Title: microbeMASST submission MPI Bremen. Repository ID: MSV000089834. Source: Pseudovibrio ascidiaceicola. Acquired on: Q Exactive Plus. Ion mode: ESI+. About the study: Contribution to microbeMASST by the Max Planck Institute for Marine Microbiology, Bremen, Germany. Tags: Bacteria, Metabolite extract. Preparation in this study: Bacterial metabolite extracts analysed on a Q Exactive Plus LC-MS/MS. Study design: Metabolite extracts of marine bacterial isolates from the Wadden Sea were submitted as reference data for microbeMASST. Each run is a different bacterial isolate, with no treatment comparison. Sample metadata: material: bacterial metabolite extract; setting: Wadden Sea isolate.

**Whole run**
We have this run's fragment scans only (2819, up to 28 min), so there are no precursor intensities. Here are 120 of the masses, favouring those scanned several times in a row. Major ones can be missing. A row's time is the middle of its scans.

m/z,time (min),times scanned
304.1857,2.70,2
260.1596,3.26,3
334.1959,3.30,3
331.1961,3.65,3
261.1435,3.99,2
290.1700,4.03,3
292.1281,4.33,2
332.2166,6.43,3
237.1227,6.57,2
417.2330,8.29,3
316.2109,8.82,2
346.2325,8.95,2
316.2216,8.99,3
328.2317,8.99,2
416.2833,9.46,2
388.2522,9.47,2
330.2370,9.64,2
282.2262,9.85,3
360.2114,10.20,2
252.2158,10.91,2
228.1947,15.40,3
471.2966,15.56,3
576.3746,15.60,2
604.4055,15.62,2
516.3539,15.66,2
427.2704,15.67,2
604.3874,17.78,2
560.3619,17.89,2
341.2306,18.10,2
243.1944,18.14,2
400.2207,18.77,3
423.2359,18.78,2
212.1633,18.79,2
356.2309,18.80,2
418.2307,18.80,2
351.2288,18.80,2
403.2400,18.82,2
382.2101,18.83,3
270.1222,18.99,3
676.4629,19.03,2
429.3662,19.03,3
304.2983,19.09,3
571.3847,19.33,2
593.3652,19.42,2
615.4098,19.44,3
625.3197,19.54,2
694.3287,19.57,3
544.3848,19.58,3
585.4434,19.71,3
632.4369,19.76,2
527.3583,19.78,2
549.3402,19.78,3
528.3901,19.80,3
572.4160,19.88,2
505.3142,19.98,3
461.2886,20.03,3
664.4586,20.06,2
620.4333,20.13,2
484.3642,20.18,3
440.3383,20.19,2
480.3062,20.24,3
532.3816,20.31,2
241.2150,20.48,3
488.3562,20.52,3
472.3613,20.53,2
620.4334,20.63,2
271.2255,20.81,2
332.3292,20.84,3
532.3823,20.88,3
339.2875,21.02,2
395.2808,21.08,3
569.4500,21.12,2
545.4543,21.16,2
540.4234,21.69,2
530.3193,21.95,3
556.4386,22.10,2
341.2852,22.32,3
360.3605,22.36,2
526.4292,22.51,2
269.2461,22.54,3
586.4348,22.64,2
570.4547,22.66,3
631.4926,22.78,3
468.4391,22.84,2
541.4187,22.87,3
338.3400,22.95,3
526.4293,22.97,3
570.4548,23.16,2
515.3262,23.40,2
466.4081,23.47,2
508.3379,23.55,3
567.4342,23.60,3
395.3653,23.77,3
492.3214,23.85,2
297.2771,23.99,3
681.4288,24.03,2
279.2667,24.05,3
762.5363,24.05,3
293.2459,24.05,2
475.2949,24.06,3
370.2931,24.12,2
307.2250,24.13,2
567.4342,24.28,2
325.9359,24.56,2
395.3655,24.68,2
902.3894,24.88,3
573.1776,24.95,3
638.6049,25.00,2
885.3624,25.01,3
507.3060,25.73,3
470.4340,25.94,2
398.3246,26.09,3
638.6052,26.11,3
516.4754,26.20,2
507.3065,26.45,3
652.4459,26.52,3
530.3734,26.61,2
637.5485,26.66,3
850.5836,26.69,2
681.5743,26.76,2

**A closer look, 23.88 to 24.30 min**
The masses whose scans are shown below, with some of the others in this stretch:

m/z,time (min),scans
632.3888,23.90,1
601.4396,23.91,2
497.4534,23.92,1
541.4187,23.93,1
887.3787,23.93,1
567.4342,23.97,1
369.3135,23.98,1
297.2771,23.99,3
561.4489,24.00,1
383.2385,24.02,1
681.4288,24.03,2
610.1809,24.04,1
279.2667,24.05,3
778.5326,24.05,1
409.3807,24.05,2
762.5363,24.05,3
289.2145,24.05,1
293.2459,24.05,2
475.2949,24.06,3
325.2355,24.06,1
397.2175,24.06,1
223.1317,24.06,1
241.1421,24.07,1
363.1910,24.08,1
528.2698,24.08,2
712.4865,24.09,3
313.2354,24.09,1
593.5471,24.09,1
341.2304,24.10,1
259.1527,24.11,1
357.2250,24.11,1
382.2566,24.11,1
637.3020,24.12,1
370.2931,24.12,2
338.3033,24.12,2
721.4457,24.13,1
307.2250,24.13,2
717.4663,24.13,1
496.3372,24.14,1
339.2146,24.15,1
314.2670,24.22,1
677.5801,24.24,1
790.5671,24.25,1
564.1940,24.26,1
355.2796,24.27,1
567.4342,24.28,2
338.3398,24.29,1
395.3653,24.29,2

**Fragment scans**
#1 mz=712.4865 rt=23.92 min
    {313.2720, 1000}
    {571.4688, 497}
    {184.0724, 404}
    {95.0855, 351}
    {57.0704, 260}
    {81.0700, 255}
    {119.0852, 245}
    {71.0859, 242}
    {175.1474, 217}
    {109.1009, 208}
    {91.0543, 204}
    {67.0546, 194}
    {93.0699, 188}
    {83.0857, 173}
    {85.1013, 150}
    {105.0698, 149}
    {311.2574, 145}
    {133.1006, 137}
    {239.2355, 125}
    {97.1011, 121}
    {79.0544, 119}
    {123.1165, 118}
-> Best ion formula, uncertain: C39H71NO8P+.
Peak assignments:
  57.0704 C4H9+
  67.0546 C5H7+
  71.0859 C5H11+
  79.0544 C6H7+
  81.0700 C6H9+
  83.0857 C6H11+
  85.1013 C6H13+
  91.0543 C7H7+
  93.0699 C7H9+
  95.0855 C7H11+
  97.1011 C7H13+
  105.0698 C8H9+
  109.1009 C8H13+
  119.0852 C9H11+
  123.1165 C9H15+
  133.1006 C10H13+
  175.1474 C13H19+
  184.0724 C5H15NO4P+
  239.2355 C16H31O+
  311.2574 C19H35O3+
  313.2720 C19H37O3+
  571.4688 C37H63O4+

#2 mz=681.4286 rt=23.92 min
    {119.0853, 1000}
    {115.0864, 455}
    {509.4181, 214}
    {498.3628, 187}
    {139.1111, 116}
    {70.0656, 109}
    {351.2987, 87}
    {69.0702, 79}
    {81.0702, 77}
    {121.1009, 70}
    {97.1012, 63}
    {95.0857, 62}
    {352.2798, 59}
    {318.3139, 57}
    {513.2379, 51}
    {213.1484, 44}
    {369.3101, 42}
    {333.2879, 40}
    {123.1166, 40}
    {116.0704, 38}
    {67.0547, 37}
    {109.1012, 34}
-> By mass alone: 139.1111 C9H15O+, 121.1009 C9H13+, 119.0853 C9H11+, 115.0864 C5H11N2O+, 97.1012 C7H13+, 95.0857 C7H11+, 81.0702 C6H9+, 70.0656 C4H8N+, 69.0702 C5H9+. Ranked ion formulas (unconfirmed): C36H61N2O10+ 0.33.

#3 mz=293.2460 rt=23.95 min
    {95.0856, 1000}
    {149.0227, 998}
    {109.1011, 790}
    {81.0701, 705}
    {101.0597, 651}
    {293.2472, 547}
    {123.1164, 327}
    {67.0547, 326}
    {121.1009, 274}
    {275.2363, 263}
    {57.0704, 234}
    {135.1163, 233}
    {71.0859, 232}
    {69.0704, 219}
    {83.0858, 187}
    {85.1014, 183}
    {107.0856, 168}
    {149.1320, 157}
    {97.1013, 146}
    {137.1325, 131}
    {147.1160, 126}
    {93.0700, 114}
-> Composition C19H33O2+; not identified further.
Peak assignments:
  57.0704 C4H9+
  67.0547 C5H7+
  69.0704 C5H9+
  71.0859 C5H11+
  81.0701 C6H9+
  83.0858 C6H11+
  85.1014 C6H13+
  93.0700 C7H9+
  95.0856 C7H11+
  97.1013 C7H13+
  101.0597 C5H9O2+
  107.0856 C8H11+
  109.1011 C8H13+
  121.1009 C9H13+
  123.1164 C9H15+
  135.1163 C10H15+
  137.1325 C10H17+
  147.1160 C11H15+
  149.1320 C11H17+
  275.2363 C19H31O+ (loss of H2O)
  293.2472 C19H33O2+ (precursor)

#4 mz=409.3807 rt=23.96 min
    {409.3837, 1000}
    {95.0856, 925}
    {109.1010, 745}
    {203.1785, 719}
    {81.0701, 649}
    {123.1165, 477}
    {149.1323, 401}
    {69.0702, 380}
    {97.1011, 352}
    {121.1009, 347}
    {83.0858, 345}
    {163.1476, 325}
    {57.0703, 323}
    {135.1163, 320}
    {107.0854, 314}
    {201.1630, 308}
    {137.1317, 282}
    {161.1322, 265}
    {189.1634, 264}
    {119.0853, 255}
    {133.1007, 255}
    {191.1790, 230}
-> Composition C30H49+; not identified further.
Peak assignments:
  57.0703 C4H9+
  69.0702 C5H9+
  81.0701 C6H9+
  83.0858 C6H11+
  95.0856 C7H11+
  97.1011 C7H13+
  107.0854 C8H11+
  109.1010 C8H13+
  119.0853 C9H11+
  121.1009 C9H13+
  123.1165 C9H15+
  133.1007 C10H13+
  135.1163 C10H15+
  137.1317 C10H17+
  149.1323 C11H17+
  161.1322 C12H17+
  163.1476 C12H19+
  189.1634 C14H21+
  191.1790 C14H23+
  201.1630 C15H21+
  203.1785 C15H23+
  409.3837 C30H49+ (precursor)

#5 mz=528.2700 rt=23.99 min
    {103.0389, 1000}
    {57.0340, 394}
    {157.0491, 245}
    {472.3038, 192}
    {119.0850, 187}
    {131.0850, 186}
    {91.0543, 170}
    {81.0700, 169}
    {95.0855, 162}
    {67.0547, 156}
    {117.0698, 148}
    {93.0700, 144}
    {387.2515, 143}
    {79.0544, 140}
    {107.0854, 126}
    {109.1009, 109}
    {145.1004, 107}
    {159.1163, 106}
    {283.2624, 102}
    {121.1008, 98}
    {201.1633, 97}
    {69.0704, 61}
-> Best ion formula, uncertain: C26H43NO8P+. Class: Glycerophospholipids.
Peak assignments:
  57.0340 C3H5O+
  67.0547 C5H7+
  69.0704 C5H9+
  79.0544 C6H7+
  81.0700 C6H9+
  91.0543 C7H7+
  93.0700 C7H9+
  95.0855 C7H11+
  103.0389 C4H7O3+
  107.0854 C8H11+
  109.1009 C8H13+
  117.0698 C9H9+
  119.0850 C9H11+
  121.1008 C9H13+
  131.0850 C10H11+
  145.1004 C11H13+
  157.0491 C7H9O4+
  159.1163 C12H15+
  201.1633 C15H21+
  283.2624 C18H35O2+
  387.2515 C24H35O4+

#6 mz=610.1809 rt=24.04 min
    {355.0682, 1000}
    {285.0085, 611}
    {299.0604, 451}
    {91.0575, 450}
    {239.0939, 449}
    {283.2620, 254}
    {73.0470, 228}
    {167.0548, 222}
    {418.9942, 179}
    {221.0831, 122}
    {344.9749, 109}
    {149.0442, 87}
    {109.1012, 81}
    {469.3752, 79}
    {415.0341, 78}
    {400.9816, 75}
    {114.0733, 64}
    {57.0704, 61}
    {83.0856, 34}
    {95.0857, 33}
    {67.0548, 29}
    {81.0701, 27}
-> Likely siloxane background ion.

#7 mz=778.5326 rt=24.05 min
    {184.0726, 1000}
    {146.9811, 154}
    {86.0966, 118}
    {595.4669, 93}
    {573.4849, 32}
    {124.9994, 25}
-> Composition C42H78NNaO8P+; not identified further.
Peak assignments:
  86.0966 C5H12N+
  146.9811 C2H5NaO4P+

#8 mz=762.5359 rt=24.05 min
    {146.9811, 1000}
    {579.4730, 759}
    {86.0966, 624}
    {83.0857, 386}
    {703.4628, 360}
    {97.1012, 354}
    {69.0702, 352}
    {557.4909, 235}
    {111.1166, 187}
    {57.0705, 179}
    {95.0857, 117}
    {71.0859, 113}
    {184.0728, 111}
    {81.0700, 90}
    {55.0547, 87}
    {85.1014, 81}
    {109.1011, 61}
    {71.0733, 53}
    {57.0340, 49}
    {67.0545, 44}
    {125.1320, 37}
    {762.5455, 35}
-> C42H78NNaO7P+; most likely C42H78NO7P as [M+Na]+. No structure assigned.
Peak assignments:
  55.0547 C4H7+
  57.0340 C3H5O+
  57.0705 C4H9+
  67.0545 C5H7+
  69.0702 C5H9+
  71.0859 C5H11+
  81.0700 C6H9+
  83.0857 C6H11+
  85.1014 C6H13+
  86.0966 C5H12N+
  95.0857 C7H11+
  97.1012 C7H13+
  109.1011 C8H13+
  111.1166 C8H15+
  146.9811 C2H5NaO4P+
  762.5455 C42H78NNaO7P+ (precursor)

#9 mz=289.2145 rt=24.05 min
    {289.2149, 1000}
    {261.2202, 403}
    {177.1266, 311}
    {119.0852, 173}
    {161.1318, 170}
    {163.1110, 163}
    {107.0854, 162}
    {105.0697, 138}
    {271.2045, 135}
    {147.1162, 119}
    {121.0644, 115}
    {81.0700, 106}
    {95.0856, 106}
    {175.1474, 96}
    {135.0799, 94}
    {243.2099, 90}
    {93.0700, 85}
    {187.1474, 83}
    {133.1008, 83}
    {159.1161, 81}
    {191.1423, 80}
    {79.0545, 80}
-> Composition C19H29O2+; not identified further.
Peak assignments:
  79.0545 C6H7+
  81.0700 C6H9+
  93.0700 C7H9+
  95.0856 C7H11+
  105.0697 C8H9+
  107.0854 C8H11+
  119.0852 C9H11+
  121.0644 C8H9O+
  133.1008 C10H13+
  135.0799 C9H11O+
  147.1162 C11H15+
  159.1161 C12H15+
  161.1318 C12H17+
  163.1110 C11H15O+
  175.1474 C13H19+
  177.1266 C12H17O+
  187.1474 C14H19+
  191.1423 C13H19O+ (loss of C6H10O)
  243.2099 C18H27+ (loss of CH2O2)
  261.2202 C18H29O+ (loss of CO)
  271.2045 C19H27O+ (loss of H2O)
  289.2149 C19H29O2+ (precursor)

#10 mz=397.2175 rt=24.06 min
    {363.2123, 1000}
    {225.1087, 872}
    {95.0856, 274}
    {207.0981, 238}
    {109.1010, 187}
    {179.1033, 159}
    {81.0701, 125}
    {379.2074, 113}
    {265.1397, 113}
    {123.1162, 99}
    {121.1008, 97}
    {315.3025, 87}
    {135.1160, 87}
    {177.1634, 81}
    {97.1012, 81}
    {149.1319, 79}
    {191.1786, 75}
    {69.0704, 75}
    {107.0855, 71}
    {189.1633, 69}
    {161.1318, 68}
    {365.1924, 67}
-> C19H34NaO7+; most likely C19H34O7 as [M+Na]+. No structure assigned. A better scan would help confirm this.
Peak assignments:
  69.0704 C5H9+
  81.0701 C6H9+
  95.0856 C7H11+
  97.1012 C7H13+
  107.0855 C8H11+
  109.1010 C8H13+
  121.1008 C9H13+
  123.1162 C9H15+
  135.1160 C10H15+
  149.1319 C11H17+
  161.1318 C12H17+
  177.1634 C13H21+
  179.1033 C9H16NaO2+
  189.1633 C14H21+
  191.1786 C14H23+
  207.0981 C10H16NaO3+
  225.1087 C10H18NaO4+
  265.1397 C13H22NaO4+
  365.1924 C18H30NaO6+ (loss of CH4O)
  379.2074 C19H32NaO6+ (loss of H2O)

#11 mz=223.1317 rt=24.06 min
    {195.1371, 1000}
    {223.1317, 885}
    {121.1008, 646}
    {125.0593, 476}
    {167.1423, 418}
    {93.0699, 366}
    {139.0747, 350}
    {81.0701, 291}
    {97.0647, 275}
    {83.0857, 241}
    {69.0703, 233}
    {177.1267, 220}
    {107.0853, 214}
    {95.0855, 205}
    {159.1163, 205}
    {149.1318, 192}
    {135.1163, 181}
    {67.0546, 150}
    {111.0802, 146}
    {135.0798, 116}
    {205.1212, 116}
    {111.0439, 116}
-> Composition C13H19O3+; not identified further.
Peak assignments:
  67.0546 C5H7+
  69.0703 C5H9+
  81.0701 C6H9+
  83.0857 C6H11+
  93.0699 C7H9+
  95.0855 C7H11+
  97.0647 C6H9O+
  107.0853 C8H11+
  111.0439 C6H7O2+
  111.0802 C7H11O+
  121.1008 C9H13+
  125.0593 C7H9O2+ (loss of C6H10O)
  135.0798 C9H11O+ (loss of C4H8O2)
  135.1163 C10H15+ (loss of C3H4O3)
  139.0747 C8H11O2+ (loss of C5H8O)
  149.1318 C11H17+ (loss of C2H2O3)
  159.1163 C12H15+ (loss of CH2O2 + H2O)
  167.1423 C11H19O+ (loss of C2O2)
  177.1267 C12H17O+ (loss of CH2O2)
  195.1371 C12H19O2+ (loss of CO)
  205.1212 C13H17O2+ (loss of H2O)
  223.1317 C13H19O3+ (precursor)

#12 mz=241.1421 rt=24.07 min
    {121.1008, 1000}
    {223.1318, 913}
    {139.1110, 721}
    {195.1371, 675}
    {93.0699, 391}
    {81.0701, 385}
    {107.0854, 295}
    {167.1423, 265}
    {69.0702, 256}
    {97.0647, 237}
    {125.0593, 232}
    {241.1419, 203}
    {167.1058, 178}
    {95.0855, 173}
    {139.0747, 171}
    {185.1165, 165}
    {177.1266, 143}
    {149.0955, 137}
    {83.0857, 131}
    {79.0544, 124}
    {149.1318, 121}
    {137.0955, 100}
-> C13H21O4+; most likely C13H20O4 as [M+H]+. No structure assigned.
Peak assignments:
  69.0702 C5H9+
  79.0544 C6H7+
  81.0701 C6H9+
  83.0857 C6H11+
  93.0699 C7H9+
  95.0855 C7H11+
  97.0647 C6H9O+
  107.0854 C8H11+
  121.1008 C9H13+
  125.0593 C7H9O2+
  137.0955 C9H13O+
  139.0747 C8H11O2+
  139.1110 C9H15O+
  149.0955 C10H13O+ (loss of C3H8O3)
  149.1318 C11H17+ (loss of C2H4O4)
  167.1058 C10H15O2+ (loss of C3H6O2)
  167.1423 C11H19O+ (loss of C2H2O3)
  177.1266 C12H17O+ (loss of CH2O2 + H2O)
  185.1165 C10H17O3+ (loss of C3H4O)
  195.1371 C12H19O2+ (loss of CH2O2)
  223.1318 C13H19O3+ (loss of H2O)
  241.1419 C13H21O4+ (precursor)

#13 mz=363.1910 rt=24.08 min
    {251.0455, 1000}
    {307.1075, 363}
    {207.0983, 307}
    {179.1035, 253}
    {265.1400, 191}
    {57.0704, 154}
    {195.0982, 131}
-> Best ion formula, uncertain: C19H32KO4+. This ion alone may not settle the call. Some main peaks are unassigned, so the spectrum may be mixed.

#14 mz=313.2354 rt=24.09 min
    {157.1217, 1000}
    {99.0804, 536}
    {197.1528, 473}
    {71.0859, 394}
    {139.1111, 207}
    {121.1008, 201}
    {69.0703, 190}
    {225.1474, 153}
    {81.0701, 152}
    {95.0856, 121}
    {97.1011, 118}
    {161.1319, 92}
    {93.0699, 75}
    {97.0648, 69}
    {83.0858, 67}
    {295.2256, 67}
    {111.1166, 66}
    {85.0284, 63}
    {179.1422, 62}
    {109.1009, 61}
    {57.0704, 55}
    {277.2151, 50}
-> Composition C18H33O4+; not identified further.
Peak assignments:
  57.0704 C4H9+
  69.0703 C5H9+
  71.0859 C5H11+
  81.0701 C6H9+
  83.0858 C6H11+
  85.0284 C4H5O2+
  93.0699 C7H9+
  95.0856 C7H11+
  97.0648 C6H9O+
  97.1011 C7H13+
  99.0804 C6H11O+
  109.1009 C8H13+
  111.1166 C8H15+
  121.1008 C9H13+
  139.1111 C9H15O+
  157.1217 C9H17O2+
  161.1319 C12H17+
  179.1422 C12H19O+
  197.1528 C12H21O2+
  225.1474 C13H21O3+ (loss of C5H12O)
  277.2151 C18H29O2+ (loss of 2 H2O)
  295.2256 C18H31O3+ (loss of H2O)

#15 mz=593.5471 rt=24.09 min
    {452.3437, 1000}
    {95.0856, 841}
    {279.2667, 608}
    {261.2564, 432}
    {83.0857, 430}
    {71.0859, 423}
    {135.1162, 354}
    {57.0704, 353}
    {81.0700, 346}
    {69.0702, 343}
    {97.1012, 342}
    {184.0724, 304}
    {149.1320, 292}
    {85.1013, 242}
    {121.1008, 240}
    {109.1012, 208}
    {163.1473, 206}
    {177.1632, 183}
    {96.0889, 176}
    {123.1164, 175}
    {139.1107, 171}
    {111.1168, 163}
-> By mass alone: 163.1473 C12H19+, 149.1320 C11H17+, 135.1162 C10H15+, 123.1164 C9H15+, 121.1008 C9H13+, 111.1168 C8H15+, 109.1012 C8H13+, 97.1012 C7H13+, 95.0856 C7H11+, 85.1013 C6H13+, 83.0857 C6H11+, 81.0700 C6H9+, 71.0859 C5H11+, 69.0702 C5H9+.

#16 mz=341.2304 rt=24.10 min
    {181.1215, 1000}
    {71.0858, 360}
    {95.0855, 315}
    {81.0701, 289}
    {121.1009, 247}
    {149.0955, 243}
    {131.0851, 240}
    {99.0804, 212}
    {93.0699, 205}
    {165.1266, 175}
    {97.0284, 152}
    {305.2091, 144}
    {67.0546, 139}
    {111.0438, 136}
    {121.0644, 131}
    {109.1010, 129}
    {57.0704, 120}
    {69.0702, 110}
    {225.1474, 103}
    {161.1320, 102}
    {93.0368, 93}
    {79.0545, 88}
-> C19H33O5+; most likely C19H32O5 as [M+H]+. No structure assigned.
Peak assignments:
  57.0704 C4H9+
  67.0546 C5H7+
  69.0702 C5H9+
  71.0858 C5H11+
  79.0545 C6H7+
  81.0701 C6H9+
  93.0699 C7H9+
  95.0855 C7H11+
  97.0284 C5H5O2+
  99.0804 C6H11O+
  109.1010 C8H13+
  111.0438 C6H7O2+
  121.0644 C8H9O+
  121.1009 C9H13+
  131.0851 C10H11+
  149.0955 C10H13O+
  161.1320 C12H17+
  165.1266 C11H17O+
  181.1215 C11H17O2+
  225.1474 C13H21O3+

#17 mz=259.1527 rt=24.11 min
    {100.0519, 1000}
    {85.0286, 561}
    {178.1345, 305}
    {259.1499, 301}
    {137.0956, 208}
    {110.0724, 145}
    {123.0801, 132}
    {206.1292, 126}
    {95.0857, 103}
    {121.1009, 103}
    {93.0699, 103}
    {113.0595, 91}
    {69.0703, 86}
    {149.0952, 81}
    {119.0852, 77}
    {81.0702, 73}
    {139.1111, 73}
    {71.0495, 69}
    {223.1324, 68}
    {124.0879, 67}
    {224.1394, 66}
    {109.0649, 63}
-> Best ion formula, uncertain: C13H23O5+.
Peak assignments:
  69.0703 C5H9+
  71.0495 C4H7O+
  81.0702 C6H9+
  85.0286 C4H5O2+
  93.0699 C7H9+
  95.0857 C7H11+
  109.0649 C7H9O+
  113.0595 C6H9O2+
  119.0852 C9H11+
  121.1009 C9H13+
  123.0801 C8H11O+
  137.0956 C9H13O+
  139.1111 C9H15O+
  149.0952 C10H13O+
  178.1345 C12H18O+•
  206.1292 C13H18O2+•
  223.1324 C13H19O3+ (loss of 2 H2O)

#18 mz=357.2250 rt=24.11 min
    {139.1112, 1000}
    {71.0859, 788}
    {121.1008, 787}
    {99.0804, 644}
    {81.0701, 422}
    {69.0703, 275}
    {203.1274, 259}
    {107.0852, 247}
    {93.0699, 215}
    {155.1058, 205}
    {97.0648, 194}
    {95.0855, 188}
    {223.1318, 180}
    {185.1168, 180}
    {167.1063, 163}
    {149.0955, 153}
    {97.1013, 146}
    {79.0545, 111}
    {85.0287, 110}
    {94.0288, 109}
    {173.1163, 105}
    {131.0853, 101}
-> Best ion formula, uncertain: C19H33O6+. This spectrum alone may not be enough to confirm it.
Peak assignments:
  69.0703 C5H9+
  71.0859 C5H11+
  79.0545 C6H7+
  81.0701 C6H9+
  85.0287 C4H5O2+
  93.0699 C7H9+
  95.0855 C7H11+
  97.0648 C6H9O+
  97.1013 C7H13+
  99.0804 C6H11O+
  107.0852 C8H11+
  121.1008 C9H13+
  131.0853 C10H11+
  139.1112 C9H15O+
  149.0955 C10H13O+
  155.1058 C9H15O2+
  167.1063 C10H15O2+
  173.1163 C9H17O3+
  185.1168 C10H17O3+
  203.1274 C10H19O4+
  223.1318 C13H19O3+

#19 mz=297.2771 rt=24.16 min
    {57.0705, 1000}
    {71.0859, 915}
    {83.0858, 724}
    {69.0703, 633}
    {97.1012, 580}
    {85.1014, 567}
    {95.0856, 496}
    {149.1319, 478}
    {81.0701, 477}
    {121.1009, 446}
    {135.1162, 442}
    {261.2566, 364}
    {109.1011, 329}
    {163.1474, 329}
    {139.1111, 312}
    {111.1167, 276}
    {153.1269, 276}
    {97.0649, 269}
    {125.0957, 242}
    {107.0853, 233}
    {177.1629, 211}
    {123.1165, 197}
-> A weak lead: FA 18:1 methyl ester, C19H36O2, [M+H]+.
Peak assignments:
  57.0705 C4H9+
  69.0703 C5H9+
  71.0859 C5H11+
  81.0701 C6H9+
  83.0858 C6H11+
  85.1014 C6H13+
  95.0856 C7H11+
  97.0649 C6H9O+
  97.1012 C7H13+
  107.0853 C8H11+
  109.1011 C8H13+
  111.1167 C8H15+
  121.1009 C9H13+
  123.1165 C9H15+
  125.0957 C8H13O+
  135.1162 C10H15+
  139.1111 C9H15O+
  149.1319 C11H17+
  153.1269 C10H17O+
  163.1474 C12H19+
  261.2566 C19H33+ (loss of 2 H2O)

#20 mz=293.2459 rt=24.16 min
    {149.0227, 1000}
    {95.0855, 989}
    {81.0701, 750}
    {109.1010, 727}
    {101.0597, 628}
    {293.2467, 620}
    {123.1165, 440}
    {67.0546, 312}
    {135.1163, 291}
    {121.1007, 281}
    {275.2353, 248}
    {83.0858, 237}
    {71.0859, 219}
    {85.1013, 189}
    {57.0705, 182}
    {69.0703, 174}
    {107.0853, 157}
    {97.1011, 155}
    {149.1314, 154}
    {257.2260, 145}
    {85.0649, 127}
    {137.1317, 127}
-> Composition C19H33O2+; not identified further.
Peak assignments:
  57.0705 C4H9+
  67.0546 C5H7+
  69.0703 C5H9+
  71.0859 C5H11+
  81.0701 C6H9+
  83.0858 C6H11+
  85.0649 C5H9O+
  85.1013 C6H13+
  95.0855 C7H11+
  97.1011 C7H13+
  101.0597 C5H9O2+
  107.0853 C8H11+
  109.1010 C8H13+
  121.1007 C9H13+
  123.1165 C9H15+
  135.1163 C10H15+
  137.1317 C10H17+
  149.1314 C11H17+
  257.2260 C19H29+ (loss of 2 H2O)
  275.2353 C19H31O+ (loss of H2O)
  293.2467 C19H33O2+ (precursor)

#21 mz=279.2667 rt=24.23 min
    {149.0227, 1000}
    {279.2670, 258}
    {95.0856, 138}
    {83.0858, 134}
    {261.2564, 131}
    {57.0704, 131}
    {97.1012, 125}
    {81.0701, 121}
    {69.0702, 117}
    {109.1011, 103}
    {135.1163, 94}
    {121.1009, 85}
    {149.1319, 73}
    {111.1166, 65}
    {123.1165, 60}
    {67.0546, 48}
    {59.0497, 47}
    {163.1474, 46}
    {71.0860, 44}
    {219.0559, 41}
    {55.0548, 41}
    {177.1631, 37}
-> Elutes with scan 19, and the two masses fit one molecule, C19H36O2, as [M+H]+ there and [M+H-H2O]+ here. The ion is then C19H35O+.
Peak assignments:
  55.0548 C4H7+
  57.0704 C4H9+
  59.0497 C3H7O+
  67.0546 C5H7+
  69.0702 C5H9+
  71.0860 C5H11+
  81.0701 C6H9+
  83.0858 C6H11+
  95.0856 C7H11+
  97.1012 C7H13+
  109.1011 C8H13+
  111.1166 C8H15+
  121.1009 C9H13+
  123.1165 C9H15+
  135.1163 C10H15+
  149.1319 C11H17+
  163.1474 C12H19+
  261.2564 C19H33+ (loss of H2O)
  279.2670 C19H35O+ (precursor)

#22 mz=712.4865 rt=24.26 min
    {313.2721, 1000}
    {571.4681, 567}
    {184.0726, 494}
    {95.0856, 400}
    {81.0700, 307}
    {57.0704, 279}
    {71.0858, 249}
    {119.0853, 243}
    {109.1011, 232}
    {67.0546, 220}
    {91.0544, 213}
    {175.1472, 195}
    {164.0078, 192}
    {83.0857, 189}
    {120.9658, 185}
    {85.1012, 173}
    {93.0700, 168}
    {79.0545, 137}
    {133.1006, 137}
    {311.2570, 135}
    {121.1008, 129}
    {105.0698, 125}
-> Best ion formula, uncertain: C39H71NO8P+.
Peak assignments:
  57.0704 C4H9+
  67.0546 C5H7+
  71.0858 C5H11+
  79.0545 C6H7+
  81.0700 C6H9+
  83.0857 C6H11+
  85.1012 C6H13+
  91.0544 C7H7+
  93.0700 C7H9+
  95.0856 C7H11+
  105.0698 C8H9+
  109.1011 C8H13+
  119.0853 C9H11+
  121.1008 C9H13+
  133.1006 C10H13+
  175.1472 C13H19+
  184.0726 C5H15NO4P+
  311.2570 C19H35O3+
  313.2721 C19H37O3+

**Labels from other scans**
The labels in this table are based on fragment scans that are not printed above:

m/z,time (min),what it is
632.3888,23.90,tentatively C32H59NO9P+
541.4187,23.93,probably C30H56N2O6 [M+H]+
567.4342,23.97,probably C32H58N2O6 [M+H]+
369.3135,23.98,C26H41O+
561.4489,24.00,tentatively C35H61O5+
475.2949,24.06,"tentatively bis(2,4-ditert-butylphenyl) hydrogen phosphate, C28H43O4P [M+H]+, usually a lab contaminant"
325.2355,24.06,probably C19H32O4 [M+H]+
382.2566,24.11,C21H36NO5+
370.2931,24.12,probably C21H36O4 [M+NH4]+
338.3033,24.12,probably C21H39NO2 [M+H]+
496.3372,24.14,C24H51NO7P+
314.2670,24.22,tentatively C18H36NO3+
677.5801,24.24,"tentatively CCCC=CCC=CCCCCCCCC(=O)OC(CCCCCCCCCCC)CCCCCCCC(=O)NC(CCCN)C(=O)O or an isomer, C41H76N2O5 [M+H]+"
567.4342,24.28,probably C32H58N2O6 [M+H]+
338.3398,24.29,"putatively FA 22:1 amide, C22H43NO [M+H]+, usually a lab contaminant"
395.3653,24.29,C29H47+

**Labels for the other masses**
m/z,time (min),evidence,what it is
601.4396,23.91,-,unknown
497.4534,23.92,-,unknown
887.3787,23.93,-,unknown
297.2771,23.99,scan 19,"tentatively FA 18:1 methyl ester, C19H36O2 [M+H]+"
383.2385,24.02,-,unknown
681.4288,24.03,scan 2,unknown
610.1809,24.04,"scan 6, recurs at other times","probably a siloxane background ion (perhaps background, or a peak's tail)"
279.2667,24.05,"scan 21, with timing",probably [M+H-H2O]+ of the molecule that gives 297.2771 (tentatively FA 18:1 methyl ester)
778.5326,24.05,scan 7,C42H78NNaO8P+
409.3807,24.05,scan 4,C30H49+
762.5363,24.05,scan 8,probably C42H78NO7P [M+Na]+
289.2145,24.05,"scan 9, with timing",probably [M+H-2H2O]+ of the molecule that gives 325.2355 (C19H32O4)
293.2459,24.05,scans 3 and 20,C19H33O2+
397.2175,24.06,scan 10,probably C19H34O7 [M+Na]+
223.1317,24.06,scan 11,C13H19O3+
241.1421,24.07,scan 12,probably C13H20O4 [M+H]+
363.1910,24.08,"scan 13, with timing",probably [M+K]+ of the molecule that gives 325.2355 (C19H32O4)
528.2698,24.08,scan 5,tentatively C26H43NO8P+
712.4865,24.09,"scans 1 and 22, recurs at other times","tentatively C39H71NO8P+ (perhaps background, or a peak's tail)"
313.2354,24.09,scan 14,C18H33O4+
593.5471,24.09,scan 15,unknown
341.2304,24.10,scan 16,probably C19H32O5 [M+H]+
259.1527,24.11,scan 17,tentatively C13H23O5+
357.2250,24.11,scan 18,tentatively C19H33O6+
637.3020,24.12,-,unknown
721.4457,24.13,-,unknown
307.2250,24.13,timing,probably [M+H-H2O]+ of the molecule that gives 325.2355 (C19H32O4)
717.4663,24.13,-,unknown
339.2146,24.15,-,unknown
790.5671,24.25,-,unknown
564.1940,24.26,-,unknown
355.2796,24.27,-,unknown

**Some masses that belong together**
- At 23.99 min, 2 masses probably come from one molecule, tentatively FA 18:1 methyl ester (C19H36O2): 297.2771 [M+H]+ and 279.2667 [M+H-H2O]+.
- At 24.06 min, 4 masses probably come from one molecule, C19H32O4: 325.2355 [M+H]+, 363.1910 [M+K]+, 307.2250 [M+H-H2O]+ and 289.2145 [M+H-2H2O]+.